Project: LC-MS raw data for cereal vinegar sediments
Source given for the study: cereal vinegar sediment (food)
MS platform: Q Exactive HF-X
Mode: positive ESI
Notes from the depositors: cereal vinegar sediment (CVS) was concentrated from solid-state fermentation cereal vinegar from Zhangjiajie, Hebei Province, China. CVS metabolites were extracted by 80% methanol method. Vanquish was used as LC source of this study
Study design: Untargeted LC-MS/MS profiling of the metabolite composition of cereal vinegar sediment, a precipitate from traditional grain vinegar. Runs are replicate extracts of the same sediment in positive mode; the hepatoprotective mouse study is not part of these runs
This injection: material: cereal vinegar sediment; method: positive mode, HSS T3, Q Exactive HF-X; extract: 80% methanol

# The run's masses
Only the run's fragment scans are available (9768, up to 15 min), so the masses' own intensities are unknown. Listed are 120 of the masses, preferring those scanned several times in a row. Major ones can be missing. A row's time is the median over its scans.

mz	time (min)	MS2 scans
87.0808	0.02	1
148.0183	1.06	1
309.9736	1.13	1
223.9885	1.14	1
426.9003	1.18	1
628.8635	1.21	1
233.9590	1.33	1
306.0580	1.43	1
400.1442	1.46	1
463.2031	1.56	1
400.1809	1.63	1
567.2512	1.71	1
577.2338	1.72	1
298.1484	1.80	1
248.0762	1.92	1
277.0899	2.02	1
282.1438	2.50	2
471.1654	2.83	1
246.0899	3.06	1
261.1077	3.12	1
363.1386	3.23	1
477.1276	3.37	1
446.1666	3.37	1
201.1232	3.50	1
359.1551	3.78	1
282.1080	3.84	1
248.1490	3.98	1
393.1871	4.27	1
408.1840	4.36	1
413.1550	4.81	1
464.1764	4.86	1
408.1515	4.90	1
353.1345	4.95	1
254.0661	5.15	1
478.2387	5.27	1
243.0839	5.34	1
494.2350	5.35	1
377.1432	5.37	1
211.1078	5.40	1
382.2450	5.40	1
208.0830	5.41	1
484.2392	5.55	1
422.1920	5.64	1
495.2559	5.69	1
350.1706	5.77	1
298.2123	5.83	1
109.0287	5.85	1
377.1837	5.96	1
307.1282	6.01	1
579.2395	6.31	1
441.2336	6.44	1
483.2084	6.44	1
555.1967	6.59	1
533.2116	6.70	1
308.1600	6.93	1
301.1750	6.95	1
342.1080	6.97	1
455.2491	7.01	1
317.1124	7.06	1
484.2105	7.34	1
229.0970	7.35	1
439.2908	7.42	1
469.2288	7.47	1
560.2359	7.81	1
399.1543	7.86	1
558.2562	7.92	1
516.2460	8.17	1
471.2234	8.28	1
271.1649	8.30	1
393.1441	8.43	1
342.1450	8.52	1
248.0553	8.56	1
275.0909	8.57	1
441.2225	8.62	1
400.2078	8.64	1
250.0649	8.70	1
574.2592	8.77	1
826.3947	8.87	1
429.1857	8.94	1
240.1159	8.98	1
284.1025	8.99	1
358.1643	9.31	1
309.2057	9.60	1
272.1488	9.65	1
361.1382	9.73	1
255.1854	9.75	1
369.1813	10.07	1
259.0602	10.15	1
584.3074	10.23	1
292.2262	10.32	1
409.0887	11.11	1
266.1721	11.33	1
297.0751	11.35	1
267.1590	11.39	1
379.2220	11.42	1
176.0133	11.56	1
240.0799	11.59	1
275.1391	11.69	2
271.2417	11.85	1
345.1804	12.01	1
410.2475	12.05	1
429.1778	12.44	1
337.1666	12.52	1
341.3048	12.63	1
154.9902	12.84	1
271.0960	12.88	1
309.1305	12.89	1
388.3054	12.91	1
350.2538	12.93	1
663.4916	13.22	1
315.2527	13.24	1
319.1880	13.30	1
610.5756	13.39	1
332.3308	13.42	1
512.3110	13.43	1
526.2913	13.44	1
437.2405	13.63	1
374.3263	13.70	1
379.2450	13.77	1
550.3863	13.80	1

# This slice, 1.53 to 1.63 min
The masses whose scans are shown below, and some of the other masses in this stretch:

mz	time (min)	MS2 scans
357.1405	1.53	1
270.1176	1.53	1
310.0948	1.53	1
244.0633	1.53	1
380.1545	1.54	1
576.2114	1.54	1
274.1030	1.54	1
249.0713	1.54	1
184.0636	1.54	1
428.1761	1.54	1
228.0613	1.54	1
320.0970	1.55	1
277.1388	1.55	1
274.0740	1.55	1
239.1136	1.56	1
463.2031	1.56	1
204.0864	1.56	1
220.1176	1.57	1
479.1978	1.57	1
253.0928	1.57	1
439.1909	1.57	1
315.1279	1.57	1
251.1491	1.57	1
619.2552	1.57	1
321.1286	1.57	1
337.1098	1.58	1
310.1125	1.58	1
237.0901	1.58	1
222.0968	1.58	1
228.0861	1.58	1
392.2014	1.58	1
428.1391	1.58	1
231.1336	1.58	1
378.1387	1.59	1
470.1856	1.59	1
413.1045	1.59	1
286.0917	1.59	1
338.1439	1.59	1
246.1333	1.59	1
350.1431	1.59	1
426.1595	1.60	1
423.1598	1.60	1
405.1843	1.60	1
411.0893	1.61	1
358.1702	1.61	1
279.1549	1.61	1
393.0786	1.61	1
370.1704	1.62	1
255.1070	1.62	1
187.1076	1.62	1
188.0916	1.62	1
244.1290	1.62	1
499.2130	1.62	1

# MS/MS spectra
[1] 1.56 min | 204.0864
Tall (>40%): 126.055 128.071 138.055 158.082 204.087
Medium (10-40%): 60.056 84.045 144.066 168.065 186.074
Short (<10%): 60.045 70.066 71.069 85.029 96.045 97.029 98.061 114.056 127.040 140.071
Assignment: The ion is C8H14NO5+.
Annotated peaks: 204.087 = C8H14NO5+ (precursor); 168.065 = C8H10NO3+ (loss of 2 H2O); 158.082 = C7H12NO3+ (loss of CH2O2); 144.066 = C6H10NO3+ (loss of C2H4O2); 140.071 = C7H10NO2+ (loss of CH2O2 + H2O); 138.055 = C7H8NO2+; 128.071 = C6H10NO2+ (loss of C2H4O3); 127.040 = C6H7O3+ (loss of C2H7NO2); 126.055 = C6H8NO2+ (loss of C2H6O3); 114.056 = C5H8NO2+ (loss of C3H6O3); 98.061 = C5H8NO+; 97.029 = C5H5O2+; 96.045 = C5H6NO+; 85.029 = C4H5O2+; 84.045 = C4H6NO+; 70.066 = C4H8N+; 60.045 = C2H6NO+

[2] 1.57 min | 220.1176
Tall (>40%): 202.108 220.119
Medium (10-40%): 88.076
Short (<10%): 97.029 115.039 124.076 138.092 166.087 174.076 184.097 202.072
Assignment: Level 3: related to the [M+H]+ ion of a known compound, CCNC(C=O)C(O)C(O)C(O)CO, with +C (+12.0000 Da). 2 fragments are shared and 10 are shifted. So [M+H]+ of C9H17NO5. The link is tentative.
Annotated peaks: 220.119 = C9H18NO5+ (precursor); 202.108 = C9H16NO4+ (loss of H2O); 184.097 = C9H14NO3+ (loss of 2 H2O); 166.087 = C9H12NO2+ (loss of 3 H2O); 138.092 = C8H12NO+; 124.076 = C7H10NO+; 97.029 = C5H5O2+; 88.076 = C4H10NO+

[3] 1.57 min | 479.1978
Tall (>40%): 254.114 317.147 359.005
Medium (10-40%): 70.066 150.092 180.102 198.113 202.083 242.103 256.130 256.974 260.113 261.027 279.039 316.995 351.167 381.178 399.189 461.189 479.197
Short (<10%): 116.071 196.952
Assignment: Ion C18H31N4O11+, likely [M+H]+ of C18H30N4O11; structure open.
Annotated peaks: 479.197 = C18H31N4O11+ (precursor); 461.189 = C18H29N4O10+ (loss of H2O); 317.147 = C12H21N4O6+; 260.113 = C11H18NO6+; 256.130 = C11H18N3O4+; 254.114 = C11H16N3O4+; 242.103 = C11H16NO5+; 202.083 = C7H12N3O4+; 198.113 = C10H16NO3+; 180.102 = C10H14NO2+; 150.092 = C9H12NO+; 116.071 = C5H10NO2+; 70.066 = C4H8N+

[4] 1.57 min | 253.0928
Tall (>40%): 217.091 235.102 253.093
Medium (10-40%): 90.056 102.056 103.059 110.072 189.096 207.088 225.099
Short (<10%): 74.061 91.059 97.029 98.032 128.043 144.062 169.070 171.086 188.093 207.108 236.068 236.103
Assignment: Ion formula probably C10H13N4O4+. This scan alone may not settle the call. Much of the strong signal is not assigned to this ion.

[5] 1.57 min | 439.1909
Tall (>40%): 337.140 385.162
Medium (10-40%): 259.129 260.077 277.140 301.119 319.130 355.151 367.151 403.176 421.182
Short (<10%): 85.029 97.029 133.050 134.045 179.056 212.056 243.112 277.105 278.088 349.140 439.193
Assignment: Mass differences fit H2O to 421.182, 3 H2O to 385.162, C6H10O5 to 277.140, C6H12O6 to 259.129. By mass alone: 97.029 C5H5O2+, 85.029 C4H5O2+. No confident formula. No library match.

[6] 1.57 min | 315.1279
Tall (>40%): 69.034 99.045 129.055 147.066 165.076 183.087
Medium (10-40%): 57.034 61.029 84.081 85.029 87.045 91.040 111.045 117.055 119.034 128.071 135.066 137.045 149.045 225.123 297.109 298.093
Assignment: Mass differences fit C5H8O4 to 183.087, C6H12O6 to 135.066. By mass alone: 165.076 C6H13O5+, 149.045 C5H9O5+, 147.066 C6H11O4+, 135.066 C5H11O4+, 129.055 C6H9O3+, 128.071 C6H10NO2+, 119.034 C4H7O4+, 117.055 C5H9O3+, 111.045 C6H7O2+, 99.045 C5H7O2+, 91.040 C3H7O3+, 87.045 C4H7O2+, 85.029 C4H5O2+, 84.081 C5H10N+, 69.034 C4H5O+, 61.029 C2H5O2+. No confident formula. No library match.

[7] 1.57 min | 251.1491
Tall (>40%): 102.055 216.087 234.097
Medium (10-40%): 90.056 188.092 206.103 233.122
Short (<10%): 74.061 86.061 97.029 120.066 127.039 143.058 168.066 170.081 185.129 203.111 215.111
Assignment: By mass alone: 102.055 C4H8NO2+, 90.056 C3H8NO2+, 86.061 C4H8NO+, 74.061 C3H8NO+. No confident formula. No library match.

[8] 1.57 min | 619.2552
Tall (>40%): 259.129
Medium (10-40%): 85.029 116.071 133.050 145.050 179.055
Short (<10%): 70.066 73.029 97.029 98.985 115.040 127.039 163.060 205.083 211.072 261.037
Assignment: By mass alone: 127.039 C6H7O3+, 116.071 C5H10NO2+, 115.040 C5H7O3+, 97.029 C5H5O2+, 85.029 C4H5O2+, 73.029 C3H5O2+, 70.066 C4H8N+. No confident formula. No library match.

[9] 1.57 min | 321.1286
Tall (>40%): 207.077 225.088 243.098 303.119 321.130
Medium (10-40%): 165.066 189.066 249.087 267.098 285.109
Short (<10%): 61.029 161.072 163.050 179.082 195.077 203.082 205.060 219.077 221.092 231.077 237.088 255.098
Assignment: Tentatively Fructosazine, OCC(O)C(O)C(O)c1cnc(C(O)C(O)C(O)CO)cn1 or a related isomer (C12H20N2O8, [M+H]+). Likely class: Diazines.
Structure candidates for C12H20N2O8 [M+H]+, most likely first: Fructosazine, OCC(O)C(O)C(O)c1cnc(C(O)C(O)C(O)CO)cn1 (0.11); not listed (0.89)
Annotated peaks: 321.130 = C12H21N2O8+ (precursor); 285.109 = C12H17N2O6+ (loss of 2 H2O); 267.098 = C12H15N2O5+ (loss of 3 H2O); 255.098 = C11H15N2O5+; 249.087 = C12H13N2O4+; 243.098 = C10H15N2O5+ (loss of C2H6O3); 237.088 = C11H13N2O4+; 231.077 = C12H11N2O3+; 225.088 = C10H13N2O4+; 221.092 = C11H13N2O3+; 219.077 = C11H11N2O3+; 207.077 = C10H11N2O3+; 203.082 = C11H11N2O2+; 195.077 = C9H11N2O3+; 189.066 = C10H9N2O2+; 179.082 = C9H11N2O2+; 165.066 = C8H9N2O2+; 163.050 = C8H7N2O2+; 161.072 = C9H9N2O+; 61.029 = C2H5O2+

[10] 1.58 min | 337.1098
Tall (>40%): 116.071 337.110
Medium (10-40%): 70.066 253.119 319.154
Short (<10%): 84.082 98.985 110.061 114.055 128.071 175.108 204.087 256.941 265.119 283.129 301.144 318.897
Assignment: By mass alone: 128.071 C6H10NO2+, 116.071 C5H10NO2+, 114.055 C5H8NO2+, 84.082 C5H10N+, 70.066 C4H8N+. No confident formula. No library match.

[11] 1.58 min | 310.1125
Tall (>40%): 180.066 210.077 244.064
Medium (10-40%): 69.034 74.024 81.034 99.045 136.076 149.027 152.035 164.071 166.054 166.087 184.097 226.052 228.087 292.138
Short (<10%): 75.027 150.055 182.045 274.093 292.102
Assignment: Ion formula probably C11H20NO9+. This scan alone may not settle the call.
Annotated peaks: 274.093 = C11H16NO7+ (loss of 2 H2O); 228.087 = C10H14NO5+; 210.077 = C10H12NO4+; 184.097 = C9H14NO3+; 182.045 = C8H8NO4+; 180.066 = C9H10NO3+; 166.087 = C9H12NO2+; 164.071 = C9H10NO2+; 152.035 = C7H6NO3+; 150.055 = C8H8NO2+; 136.076 = C8H10NO+; 99.045 = C5H7O2+; 81.034 = C5H5O+; 74.024 = C2H4NO2+; 69.034 = C4H5O+

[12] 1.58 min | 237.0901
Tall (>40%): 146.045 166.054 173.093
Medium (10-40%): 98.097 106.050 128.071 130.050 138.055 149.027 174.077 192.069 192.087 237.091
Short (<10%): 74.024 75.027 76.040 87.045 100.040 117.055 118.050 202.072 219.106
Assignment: Ion formula probably C8H17N2O4S+.
Annotated peaks: 237.091 = C8H17N2O4S+ (precursor); 192.069 = C7H14NO3S+ (loss of CH3NO); 174.077 = C7H12NO4+ (loss of CH5NS); 173.093 = C7H13N2O3+ (loss of CH4OS); 166.054 = C5H12NO3S+ (loss of C3H5NO); 149.027 = C5H9O3S+ (loss of C3H8N2O); 146.045 = C5H8NO4+ (loss of C3H9NS); 138.055 = C7H8NO2+; 130.050 = C5H8NO3+; 128.071 = C6H10NO2+; 118.050 = C4H8NO3+; 117.055 = C5H9O3+; 106.050 = C3H8NO3+; 100.040 = C4H6NO2+; 98.097 = C6H12N+; 87.045 = C4H7O2+; 76.040 = C2H6NO2+; 75.027 = C3H7S+; 74.024 = C2H4NO2+

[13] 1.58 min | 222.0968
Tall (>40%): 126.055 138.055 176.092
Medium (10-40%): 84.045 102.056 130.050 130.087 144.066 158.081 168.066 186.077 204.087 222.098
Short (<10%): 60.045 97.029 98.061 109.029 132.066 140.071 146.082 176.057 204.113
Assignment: Ion C8H16NO6+, likely [M+H]+ of C8H15NO6; structure open.
Annotated peaks: 222.098 = C8H16NO6+ (precursor); 204.087 = C8H14NO5+ (loss of H2O); 186.077 = C8H12NO4+ (loss of 2 H2O); 176.092 = C7H14NO4+ (loss of CH2O2); 176.057 = C6H10NO5+ (loss of C2H6O); 168.066 = C8H10NO3+ (loss of 3 H2O); 158.081 = C7H12NO3+ (loss of CH2O2 + H2O); 146.082 = C6H12NO3+ (loss of C2H4O3); 144.066 = C6H10NO3+ (loss of C2H6O3); 140.071 = C7H10NO2+; 138.055 = C7H8NO2+; 132.066 = C5H10NO3+ (loss of C3H6O3); 130.087 = C6H12NO2+ (loss of C2H4O4); 130.050 = C5H8NO3+ (loss of C3H8O3); 126.055 = C6H8NO2+; 109.029 = C6H5O2+; 102.056 = C4H8NO2+; 98.061 = C5H8NO+; 97.029 = C5H5O2+; 84.045 = C4H6NO+; 60.045 = C2H6NO+

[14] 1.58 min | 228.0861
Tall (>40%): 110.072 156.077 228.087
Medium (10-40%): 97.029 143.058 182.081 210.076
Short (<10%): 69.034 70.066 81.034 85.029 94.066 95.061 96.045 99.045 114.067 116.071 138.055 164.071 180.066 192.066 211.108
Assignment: Ion formula probably C10H14NO5+.

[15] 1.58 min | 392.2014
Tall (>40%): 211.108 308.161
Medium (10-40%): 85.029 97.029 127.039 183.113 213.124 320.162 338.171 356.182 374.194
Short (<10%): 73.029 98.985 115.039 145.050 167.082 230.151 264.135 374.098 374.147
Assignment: Ion formula probably C16H30N3O8+.
Annotated peaks: 374.194 = C16H28N3O7+ (loss of H2O); 356.182 = C16H26N3O6+ (loss of 2 H2O); 320.162 = C16H22N3O4+; 308.161 = C15H22N3O4+; 264.135 = C13H18N3O3+; 230.151 = C10H20N3O3+; 213.124 = C10H17N2O3+; 211.108 = C10H15N2O3+; 183.113 = C9H15N2O2+; 167.082 = C8H11N2O2+; 145.050 = C6H9O4+; 127.039 = C6H7O3+; 115.039 = C5H7O3+; 97.029 = C5H5O2+; 85.029 = C4H5O2+; 73.029 = C3H5O2+

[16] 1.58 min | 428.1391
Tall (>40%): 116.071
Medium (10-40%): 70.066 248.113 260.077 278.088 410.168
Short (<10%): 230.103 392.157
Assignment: Ion formula probably C15H26NO13+.
Annotated peaks: 278.088 = C10H16NO8+; 260.077 = C10H14NO7+; 248.113 = C10H18NO6+; 230.103 = C10H16NO5+; 116.071 = C5H10NO2+; 70.066 = C4H8N+

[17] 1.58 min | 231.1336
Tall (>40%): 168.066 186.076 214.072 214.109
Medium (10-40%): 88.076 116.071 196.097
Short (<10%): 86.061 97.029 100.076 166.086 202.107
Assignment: Ion formula probably C10H19N2O4+.
Annotated peaks: 214.109 = C10H16NO4+ (loss of NH3); 202.107 = C9H16NO4+ (loss of CH3N); 196.097 = C10H14NO3+ (loss of H2O + NH3); 186.076 = C8H12NO4+ (loss of C2H7N); 168.066 = C8H10NO3+; 166.086 = C9H12NO2+; 116.071 = C5H10NO2+; 100.076 = C5H10NO+; 97.029 = C5H5O2+; 88.076 = C4H10NO+; 86.061 = C4H8NO+

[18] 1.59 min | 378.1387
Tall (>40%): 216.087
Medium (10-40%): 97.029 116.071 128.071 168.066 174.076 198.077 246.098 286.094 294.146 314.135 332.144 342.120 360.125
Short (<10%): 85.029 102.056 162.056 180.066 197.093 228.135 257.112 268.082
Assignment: Mass differences fit 2 H2O to 342.120, C5H8O4 to 246.098, C6H10O5 to 216.087, C6H12O6 to 198.077. By mass alone: 168.066 C8H10NO3+, 128.071 C6H10NO2+, 116.071 C5H10NO2+, 102.056 C4H8NO2+, 97.029 C5H5O2+, 85.029 C4H5O2+. No confident formula. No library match.

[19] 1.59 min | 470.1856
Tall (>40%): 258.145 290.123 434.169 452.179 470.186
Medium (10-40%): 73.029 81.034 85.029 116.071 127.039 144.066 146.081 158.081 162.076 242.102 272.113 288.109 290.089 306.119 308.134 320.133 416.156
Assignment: Mass differences fit 3 H2O to 416.156, C6H10O5 to 308.134, C6H12O6 to 290.123, C12H20O10 to 146.081. By mass alone: 158.081 C7H12NO3+, 144.066 C6H10NO3+, 127.039 C6H7O3+, 116.071 C5H10NO2+, 85.029 C4H5O2+, 81.034 C5H5O+, 73.029 C3H5O2+. No confident formula. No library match.

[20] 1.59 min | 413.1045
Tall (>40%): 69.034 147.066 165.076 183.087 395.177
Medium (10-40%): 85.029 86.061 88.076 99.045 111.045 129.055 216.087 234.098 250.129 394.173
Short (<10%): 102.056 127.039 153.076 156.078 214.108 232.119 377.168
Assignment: By mass alone: 165.076 C6H13O5+, 156.078 C6H10N3O2+, 153.076 C5H13O5+, 147.066 C6H11O4+, 129.055 C6H9O3+, 127.039 C6H7O3+, 111.045 C6H7O2+, 102.056 C4H8NO2+, 99.045 C5H7O2+, 88.076 C4H10NO+, 86.061 C4H8NO+, 85.029 C4H5O2+, 69.034 C4H5O+. No confident formula. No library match.

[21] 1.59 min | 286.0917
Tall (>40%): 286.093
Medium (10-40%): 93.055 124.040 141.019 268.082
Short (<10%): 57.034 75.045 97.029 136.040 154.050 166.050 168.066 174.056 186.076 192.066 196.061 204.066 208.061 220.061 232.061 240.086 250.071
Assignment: The ion is C12H16NO7+.
Annotated peaks: 286.093 = C12H16NO7+ (precursor); 268.082 = C12H14NO6+ (loss of H2O); 250.071 = C12H12NO5+ (loss of 2 H2O); 232.061 = C12H10NO4+ (loss of 3 H2O); 220.061 = C11H10NO4+; 208.061 = C10H10NO4+ (loss of C2H6O3); 204.066 = C11H10NO3+; 196.061 = C9H10NO4+ (loss of C3H6O3); 192.066 = C10H10NO3+ (loss of C2H6O4); 186.076 = C8H12NO4+; 174.056 = C10H8NO2+; 168.066 = C8H10NO3+; 166.050 = C8H8NO3+; 154.050 = C7H8NO3+; 141.019 = C6H5O4+; 136.040 = C7H6NO2+; 124.040 = C6H6NO2+; 97.029 = C5H5O2+; 93.055 = C3H9O3+; 75.045 = C3H7O2+; 57.034 = C3H5O+

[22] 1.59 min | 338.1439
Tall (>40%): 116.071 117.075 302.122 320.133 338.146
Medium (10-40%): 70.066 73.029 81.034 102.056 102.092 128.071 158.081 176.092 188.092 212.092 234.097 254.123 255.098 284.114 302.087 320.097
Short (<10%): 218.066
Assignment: Ion formula probably C13H24NO9+.
Structure candidates for C13H23NO9 [M+H]+, most likely first: Streptobiosamine, CNC1C(OC(C=O)C(O)(C=O)C(C)O)OC(CO)C(O)C1O (0.38); CNC1C(OC2C(O)OC(C)C2(O)C=O)OC(CO)C(O)C1O (0.03); not listed (0.59)
Annotated peaks: 338.146 = C13H24NO9+ (precursor); 284.114 = C13H18NO6+ (loss of 3 H2O); 218.066 = C8H12NO6+; 212.092 = C10H14NO4+; 188.092 = C8H14NO4+; 176.092 = C7H14NO4+; 158.081 = C7H12NO3+; 128.071 = C6H10NO2+; 116.071 = C5H10NO2+; 102.092 = C5H12NO+; 102.056 = C4H8NO2+; 81.034 = C5H5O+; 73.029 = C3H5O2+; 70.066 = C4H8N+

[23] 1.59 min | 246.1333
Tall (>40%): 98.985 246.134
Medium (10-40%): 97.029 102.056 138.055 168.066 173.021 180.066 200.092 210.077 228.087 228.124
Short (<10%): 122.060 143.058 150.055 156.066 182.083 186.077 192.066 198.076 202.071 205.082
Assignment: Ion formula probably C11H20NO5+. This spectrum alone may not be enough to confirm it.

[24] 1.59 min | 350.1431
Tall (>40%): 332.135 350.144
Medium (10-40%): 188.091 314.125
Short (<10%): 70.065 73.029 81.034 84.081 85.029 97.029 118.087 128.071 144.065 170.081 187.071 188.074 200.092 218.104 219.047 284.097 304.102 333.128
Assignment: Ion formula probably C14H24NO9+.
Annotated peaks: 350.144 = C14H24NO9+ (precursor); 332.135 = C14H22NO8+ (loss of H2O); 314.125 = C14H20NO7+ (loss of 2 H2O); 218.104 = C9H16NO5+; 200.092 = C9H14NO4+; 128.071 = C6H10NO2+; 118.087 = C5H12NO2+; 97.029 = C5H5O2+; 85.029 = C4H5O2+; 84.081 = C5H10N+; 81.034 = C5H5O+; 73.029 = C3H5O2+; 70.065 = C4H8N+

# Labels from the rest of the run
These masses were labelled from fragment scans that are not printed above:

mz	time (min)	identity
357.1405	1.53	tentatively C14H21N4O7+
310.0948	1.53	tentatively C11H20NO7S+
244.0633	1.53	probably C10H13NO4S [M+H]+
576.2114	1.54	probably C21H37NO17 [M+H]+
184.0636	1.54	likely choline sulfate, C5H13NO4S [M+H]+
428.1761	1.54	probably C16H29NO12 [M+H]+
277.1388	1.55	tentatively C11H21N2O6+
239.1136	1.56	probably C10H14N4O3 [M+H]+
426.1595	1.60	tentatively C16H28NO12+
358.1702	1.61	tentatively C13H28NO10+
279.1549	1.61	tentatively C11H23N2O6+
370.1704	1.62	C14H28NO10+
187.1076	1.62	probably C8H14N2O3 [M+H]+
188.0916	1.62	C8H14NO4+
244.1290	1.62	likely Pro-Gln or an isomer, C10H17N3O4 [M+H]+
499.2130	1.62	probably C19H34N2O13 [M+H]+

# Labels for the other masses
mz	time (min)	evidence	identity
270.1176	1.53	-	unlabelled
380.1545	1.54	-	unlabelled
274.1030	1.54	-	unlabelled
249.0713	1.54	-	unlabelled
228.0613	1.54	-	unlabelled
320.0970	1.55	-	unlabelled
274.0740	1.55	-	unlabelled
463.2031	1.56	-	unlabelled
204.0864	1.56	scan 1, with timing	probably [M+H-H2O]+ of the molecule that gives 222.0968 (C8H15NO6)
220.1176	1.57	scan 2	probably C9H17NO5 [M+H]+
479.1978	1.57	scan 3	probably C18H30N4O11 [M+H]+
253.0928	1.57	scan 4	tentatively C10H13N4O4+ (the spectrum may be mixed)
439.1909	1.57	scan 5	unlabelled
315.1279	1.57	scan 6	unlabelled
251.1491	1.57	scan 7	unlabelled
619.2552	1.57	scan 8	unlabelled
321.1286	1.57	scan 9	tentatively Fructosazine or an isomer, C12H20N2O8 [M+H]+
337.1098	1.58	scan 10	unlabelled
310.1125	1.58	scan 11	tentatively C11H20NO9+
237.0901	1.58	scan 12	tentatively C8H17N2O4S+
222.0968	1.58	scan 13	probably C8H15NO6 [M+H]+
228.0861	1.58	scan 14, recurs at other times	tentatively C10H14NO5+ (perhaps background, or a peak's tail)
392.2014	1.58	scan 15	tentatively C16H30N3O8+
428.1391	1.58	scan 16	tentatively C15H26NO13+
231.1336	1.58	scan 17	tentatively C10H19N2O4+
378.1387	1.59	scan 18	unlabelled
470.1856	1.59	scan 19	unlabelled
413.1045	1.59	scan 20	unlabelled
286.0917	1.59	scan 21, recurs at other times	C12H16NO7+ (perhaps background, or a peak's tail)
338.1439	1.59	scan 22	tentatively C13H24NO9+
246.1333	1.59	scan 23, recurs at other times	tentatively C11H20NO5+ (perhaps background, or a peak's tail)
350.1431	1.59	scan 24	tentatively C14H24NO9+
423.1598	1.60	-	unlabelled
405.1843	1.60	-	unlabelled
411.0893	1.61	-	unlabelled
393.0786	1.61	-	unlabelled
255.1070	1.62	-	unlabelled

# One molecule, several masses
- At 1.58 min, 2 masses probably come from one molecule, C8H15NO6: 222.0968 [M+H]+ and 204.0864 [M+H-H2O]+.